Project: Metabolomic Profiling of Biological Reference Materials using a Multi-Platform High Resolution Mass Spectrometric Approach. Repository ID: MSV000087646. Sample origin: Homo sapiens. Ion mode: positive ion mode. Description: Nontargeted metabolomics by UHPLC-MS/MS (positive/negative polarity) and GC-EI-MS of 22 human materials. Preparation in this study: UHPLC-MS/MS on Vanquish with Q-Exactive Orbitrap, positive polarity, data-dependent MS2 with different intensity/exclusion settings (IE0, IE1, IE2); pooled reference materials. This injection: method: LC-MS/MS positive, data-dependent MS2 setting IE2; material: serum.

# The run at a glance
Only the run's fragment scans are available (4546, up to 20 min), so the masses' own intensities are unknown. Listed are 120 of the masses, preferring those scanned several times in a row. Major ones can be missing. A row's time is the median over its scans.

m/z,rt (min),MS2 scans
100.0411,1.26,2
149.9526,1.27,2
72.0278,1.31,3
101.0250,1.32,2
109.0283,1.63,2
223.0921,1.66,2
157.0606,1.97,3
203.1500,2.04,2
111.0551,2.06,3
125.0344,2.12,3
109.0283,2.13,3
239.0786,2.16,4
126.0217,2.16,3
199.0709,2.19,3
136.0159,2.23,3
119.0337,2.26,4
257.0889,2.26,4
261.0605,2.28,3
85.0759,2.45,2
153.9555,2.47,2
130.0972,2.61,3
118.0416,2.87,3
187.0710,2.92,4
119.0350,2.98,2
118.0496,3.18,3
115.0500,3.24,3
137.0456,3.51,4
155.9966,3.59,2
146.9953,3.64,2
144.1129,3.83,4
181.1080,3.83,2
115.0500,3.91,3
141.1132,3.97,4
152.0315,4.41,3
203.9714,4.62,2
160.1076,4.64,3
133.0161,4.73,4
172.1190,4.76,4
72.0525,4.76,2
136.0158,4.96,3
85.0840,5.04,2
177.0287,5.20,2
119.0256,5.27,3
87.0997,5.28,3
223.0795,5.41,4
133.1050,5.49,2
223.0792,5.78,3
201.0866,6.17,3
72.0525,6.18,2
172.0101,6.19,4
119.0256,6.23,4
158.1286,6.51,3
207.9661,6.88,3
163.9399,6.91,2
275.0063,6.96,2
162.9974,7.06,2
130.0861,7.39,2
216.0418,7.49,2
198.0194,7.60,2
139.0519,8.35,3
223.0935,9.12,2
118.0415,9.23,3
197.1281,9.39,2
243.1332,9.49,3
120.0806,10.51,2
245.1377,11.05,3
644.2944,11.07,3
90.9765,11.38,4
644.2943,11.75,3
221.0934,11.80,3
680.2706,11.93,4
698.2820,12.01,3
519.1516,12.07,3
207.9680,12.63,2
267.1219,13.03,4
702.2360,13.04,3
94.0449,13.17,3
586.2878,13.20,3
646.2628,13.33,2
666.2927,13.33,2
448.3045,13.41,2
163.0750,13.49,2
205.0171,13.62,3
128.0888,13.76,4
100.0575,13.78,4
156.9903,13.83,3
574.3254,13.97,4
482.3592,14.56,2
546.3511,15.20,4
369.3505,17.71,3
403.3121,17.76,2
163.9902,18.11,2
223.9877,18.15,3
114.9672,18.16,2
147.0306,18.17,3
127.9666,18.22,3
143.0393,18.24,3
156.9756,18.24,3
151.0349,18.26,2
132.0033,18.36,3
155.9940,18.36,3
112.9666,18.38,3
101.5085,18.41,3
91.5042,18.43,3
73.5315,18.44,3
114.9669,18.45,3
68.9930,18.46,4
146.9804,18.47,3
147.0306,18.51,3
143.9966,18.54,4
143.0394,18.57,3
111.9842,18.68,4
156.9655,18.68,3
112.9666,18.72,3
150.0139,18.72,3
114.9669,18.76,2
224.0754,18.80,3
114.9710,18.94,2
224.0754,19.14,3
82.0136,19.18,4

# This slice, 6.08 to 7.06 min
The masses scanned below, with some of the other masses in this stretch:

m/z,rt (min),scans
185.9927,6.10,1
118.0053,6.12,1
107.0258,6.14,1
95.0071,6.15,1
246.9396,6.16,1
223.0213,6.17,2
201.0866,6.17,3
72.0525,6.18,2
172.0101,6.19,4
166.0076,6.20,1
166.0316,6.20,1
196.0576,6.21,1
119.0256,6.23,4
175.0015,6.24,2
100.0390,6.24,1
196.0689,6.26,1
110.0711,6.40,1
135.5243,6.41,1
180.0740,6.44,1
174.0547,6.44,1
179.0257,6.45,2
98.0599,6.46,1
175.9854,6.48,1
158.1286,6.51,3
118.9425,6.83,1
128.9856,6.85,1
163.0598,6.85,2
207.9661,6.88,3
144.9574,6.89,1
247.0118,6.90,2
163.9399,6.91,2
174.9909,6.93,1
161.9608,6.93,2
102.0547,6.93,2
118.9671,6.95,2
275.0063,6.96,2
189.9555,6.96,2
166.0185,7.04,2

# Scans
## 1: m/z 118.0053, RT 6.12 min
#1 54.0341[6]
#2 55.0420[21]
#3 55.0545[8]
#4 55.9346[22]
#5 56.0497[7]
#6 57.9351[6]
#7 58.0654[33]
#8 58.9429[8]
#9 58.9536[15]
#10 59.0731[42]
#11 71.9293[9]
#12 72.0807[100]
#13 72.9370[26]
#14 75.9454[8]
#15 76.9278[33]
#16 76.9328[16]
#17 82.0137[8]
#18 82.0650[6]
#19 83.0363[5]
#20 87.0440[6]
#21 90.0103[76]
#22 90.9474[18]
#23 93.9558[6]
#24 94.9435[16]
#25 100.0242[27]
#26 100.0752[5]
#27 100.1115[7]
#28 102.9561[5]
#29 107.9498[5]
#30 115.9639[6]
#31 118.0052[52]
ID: Losses from the precursor: CO to 90.0103. Low-mass fragments fit 54.0341 C3H4N+. No confident formula. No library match.

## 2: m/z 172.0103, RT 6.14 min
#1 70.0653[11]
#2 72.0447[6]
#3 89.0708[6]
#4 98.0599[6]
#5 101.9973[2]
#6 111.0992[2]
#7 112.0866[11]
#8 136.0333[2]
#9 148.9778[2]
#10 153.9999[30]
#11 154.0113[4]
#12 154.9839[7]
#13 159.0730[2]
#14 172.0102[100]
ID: Ion formula probably C5H10Cl2NO+. The selected precursor is its M+2 isotope peak.

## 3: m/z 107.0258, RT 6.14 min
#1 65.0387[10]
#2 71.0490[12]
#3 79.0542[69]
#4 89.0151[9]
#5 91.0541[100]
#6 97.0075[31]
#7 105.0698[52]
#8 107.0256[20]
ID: Losses from the precursor: HCl to 71.0490. Low-mass fragments fit 71.0490 C4H7O+. No confident formula. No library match.

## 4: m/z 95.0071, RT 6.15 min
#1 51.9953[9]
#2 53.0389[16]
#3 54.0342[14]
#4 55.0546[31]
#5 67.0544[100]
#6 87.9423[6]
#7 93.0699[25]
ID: No confident formula. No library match.

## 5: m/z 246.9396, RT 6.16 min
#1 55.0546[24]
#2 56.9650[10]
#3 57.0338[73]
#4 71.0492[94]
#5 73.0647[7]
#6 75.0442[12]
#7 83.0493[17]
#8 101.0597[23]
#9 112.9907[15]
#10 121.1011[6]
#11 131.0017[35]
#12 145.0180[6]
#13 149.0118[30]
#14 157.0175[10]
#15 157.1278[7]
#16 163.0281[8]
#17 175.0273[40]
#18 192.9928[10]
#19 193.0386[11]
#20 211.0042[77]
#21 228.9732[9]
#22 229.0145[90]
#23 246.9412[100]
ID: No confident formula. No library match.

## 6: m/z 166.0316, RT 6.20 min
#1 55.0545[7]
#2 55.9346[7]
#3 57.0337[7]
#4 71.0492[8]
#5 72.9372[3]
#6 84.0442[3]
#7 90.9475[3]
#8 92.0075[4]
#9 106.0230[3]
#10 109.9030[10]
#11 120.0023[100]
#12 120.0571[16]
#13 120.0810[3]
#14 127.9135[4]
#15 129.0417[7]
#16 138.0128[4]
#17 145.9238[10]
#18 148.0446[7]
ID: Candidate ion formulas, none certain: C8H8NOS+, score 0.91. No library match.

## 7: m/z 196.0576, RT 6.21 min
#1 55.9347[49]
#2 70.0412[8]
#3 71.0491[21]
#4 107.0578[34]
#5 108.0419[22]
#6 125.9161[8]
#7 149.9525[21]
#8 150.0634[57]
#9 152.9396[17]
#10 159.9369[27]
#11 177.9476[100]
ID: Ion formula probably C7H11NNaO4+. This ion alone may not settle the call.

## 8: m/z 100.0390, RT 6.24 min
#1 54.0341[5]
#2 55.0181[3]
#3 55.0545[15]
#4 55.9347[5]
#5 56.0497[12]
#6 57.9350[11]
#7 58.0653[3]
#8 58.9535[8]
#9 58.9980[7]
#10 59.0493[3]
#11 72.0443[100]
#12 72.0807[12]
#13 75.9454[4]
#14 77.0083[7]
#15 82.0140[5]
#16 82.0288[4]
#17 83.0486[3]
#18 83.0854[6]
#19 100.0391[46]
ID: Ion formula probably C4H6NO2+. This spectrum alone may not be enough to confirm it.
Fragment ions:
  m/z 54.0341 C3H4N+
  m/z 56.0497 C3H6N+
  m/z 72.0443 C3H6NO+
  m/z 100.0391 C4H6NO2+ (precursor)

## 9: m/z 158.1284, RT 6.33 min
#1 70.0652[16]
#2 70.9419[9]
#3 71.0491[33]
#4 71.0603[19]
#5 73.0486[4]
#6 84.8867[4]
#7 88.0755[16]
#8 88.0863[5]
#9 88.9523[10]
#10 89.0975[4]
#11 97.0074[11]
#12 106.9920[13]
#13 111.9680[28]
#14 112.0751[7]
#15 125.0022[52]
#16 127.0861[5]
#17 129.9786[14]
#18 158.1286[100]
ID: The ion is C7H16N3O+. May be an in-source fragment.

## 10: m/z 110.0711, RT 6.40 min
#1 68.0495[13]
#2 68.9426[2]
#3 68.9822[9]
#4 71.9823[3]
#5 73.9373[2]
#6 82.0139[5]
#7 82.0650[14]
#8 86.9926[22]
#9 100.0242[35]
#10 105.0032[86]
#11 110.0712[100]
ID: C5H8N3+; most likely C5H7N3 as [M+H]+. No structure assigned.

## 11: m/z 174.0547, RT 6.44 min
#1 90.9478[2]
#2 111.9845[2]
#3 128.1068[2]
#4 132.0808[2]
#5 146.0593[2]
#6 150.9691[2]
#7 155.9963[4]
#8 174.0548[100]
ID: C10H8NO2+; most likely C10H7NO2 as [M+H]+. No structure assigned.

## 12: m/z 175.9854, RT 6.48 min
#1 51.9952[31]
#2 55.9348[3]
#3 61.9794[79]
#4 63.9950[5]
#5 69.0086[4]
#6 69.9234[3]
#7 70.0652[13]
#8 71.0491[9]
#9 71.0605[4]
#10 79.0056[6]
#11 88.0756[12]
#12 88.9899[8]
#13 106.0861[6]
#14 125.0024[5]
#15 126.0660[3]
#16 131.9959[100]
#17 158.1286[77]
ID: C4H3ClN3O3+; most likely C4H2ClN3O3 as [M+H]+. No structure assigned.
Fragment ions:
  m/z 61.9794 CHClN+
  m/z 63.9950 CH3ClN+
  m/z 69.0086 C2HN2O+
  m/z 88.9899 C2H2ClN2+
  m/z 131.9959 C3H3ClN3O+

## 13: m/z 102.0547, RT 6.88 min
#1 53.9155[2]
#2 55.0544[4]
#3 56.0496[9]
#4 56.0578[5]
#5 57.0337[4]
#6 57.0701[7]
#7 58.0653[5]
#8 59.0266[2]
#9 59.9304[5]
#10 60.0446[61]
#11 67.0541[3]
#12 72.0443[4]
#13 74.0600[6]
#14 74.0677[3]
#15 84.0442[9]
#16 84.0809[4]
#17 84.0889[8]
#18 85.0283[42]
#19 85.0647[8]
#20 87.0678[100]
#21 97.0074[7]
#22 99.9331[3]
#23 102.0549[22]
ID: The ion is C4H8NO2+.
Fragment ions:
  m/z 56.0496 C3H6N+
  m/z 57.0337 C3H5O+
  m/z 58.0653 C3H8N+
  m/z 60.0446 C2H6NO+
  m/z 72.0443 C3H6NO+
  m/z 74.0600 C3H8NO+
  m/z 84.0442 C4H6NO+
  m/z 85.0283 C4H5O2+
  m/z 102.0549 C4H8NO2+ (precursor)

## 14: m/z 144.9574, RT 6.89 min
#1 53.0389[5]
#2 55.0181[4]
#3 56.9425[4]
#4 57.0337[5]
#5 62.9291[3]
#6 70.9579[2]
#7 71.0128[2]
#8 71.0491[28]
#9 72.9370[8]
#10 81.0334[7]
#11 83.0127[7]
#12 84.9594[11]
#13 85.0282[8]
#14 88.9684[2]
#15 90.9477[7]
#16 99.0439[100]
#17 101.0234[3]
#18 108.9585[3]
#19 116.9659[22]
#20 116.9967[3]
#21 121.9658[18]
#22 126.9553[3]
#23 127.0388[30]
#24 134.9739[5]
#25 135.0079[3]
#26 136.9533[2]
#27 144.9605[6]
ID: No confident formula. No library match.

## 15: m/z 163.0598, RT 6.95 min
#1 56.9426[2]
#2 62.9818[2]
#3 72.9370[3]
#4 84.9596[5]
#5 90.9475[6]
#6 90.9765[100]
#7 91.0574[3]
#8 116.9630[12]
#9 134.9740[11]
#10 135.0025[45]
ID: Ion formula probably C6H11O5+. This ion alone may not settle the call. Some main peaks are unassigned, so the spectrum may be mixed.

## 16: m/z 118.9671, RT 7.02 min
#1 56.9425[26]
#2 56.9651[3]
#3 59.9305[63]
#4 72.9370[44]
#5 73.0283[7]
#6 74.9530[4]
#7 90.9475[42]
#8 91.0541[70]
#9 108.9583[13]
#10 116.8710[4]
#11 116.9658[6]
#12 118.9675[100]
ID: Reads as inorganic or metal-containing ion.

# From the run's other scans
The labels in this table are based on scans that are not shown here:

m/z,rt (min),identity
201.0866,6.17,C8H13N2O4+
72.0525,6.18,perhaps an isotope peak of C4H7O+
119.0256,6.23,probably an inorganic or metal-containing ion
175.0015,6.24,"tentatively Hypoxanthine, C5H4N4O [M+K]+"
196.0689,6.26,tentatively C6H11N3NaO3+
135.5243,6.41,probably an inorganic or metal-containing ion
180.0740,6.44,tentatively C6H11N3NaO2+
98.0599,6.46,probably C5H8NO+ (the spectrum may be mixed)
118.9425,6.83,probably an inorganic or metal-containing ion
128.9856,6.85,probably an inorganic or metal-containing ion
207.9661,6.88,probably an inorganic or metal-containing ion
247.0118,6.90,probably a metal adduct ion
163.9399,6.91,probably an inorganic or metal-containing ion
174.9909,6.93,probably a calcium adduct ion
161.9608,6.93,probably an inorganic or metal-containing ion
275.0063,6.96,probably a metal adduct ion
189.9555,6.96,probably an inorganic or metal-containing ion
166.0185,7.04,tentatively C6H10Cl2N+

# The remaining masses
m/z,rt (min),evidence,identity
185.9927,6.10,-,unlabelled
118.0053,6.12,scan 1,unlabelled
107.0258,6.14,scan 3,unlabelled
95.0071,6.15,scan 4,unlabelled
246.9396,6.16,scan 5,unlabelled
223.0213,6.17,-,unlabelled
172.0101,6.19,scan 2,perhaps an isotope peak of C5H10Cl2NO+
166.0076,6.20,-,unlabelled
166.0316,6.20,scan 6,unlabelled
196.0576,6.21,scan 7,tentatively C7H11NNaO4+
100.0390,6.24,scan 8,tentatively C4H6NO2+
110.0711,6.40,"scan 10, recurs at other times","probably C5H7N3 [M+H]+ (perhaps background, or a peak's tail)"
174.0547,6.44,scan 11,probably C10H7NO2 [M+H]+
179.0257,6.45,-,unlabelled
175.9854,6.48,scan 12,probably C4H2ClN3O3 [M+H]+
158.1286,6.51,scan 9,probably C7H16N3O+
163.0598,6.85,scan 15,tentatively C6H11O5+ (the spectrum may be mixed)
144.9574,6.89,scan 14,unlabelled
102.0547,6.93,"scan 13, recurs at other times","C4H8NO2+ (perhaps background, or a peak's tail)"
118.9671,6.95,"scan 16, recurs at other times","probably an inorganic or metal-containing ion (perhaps background, or a peak's tail)"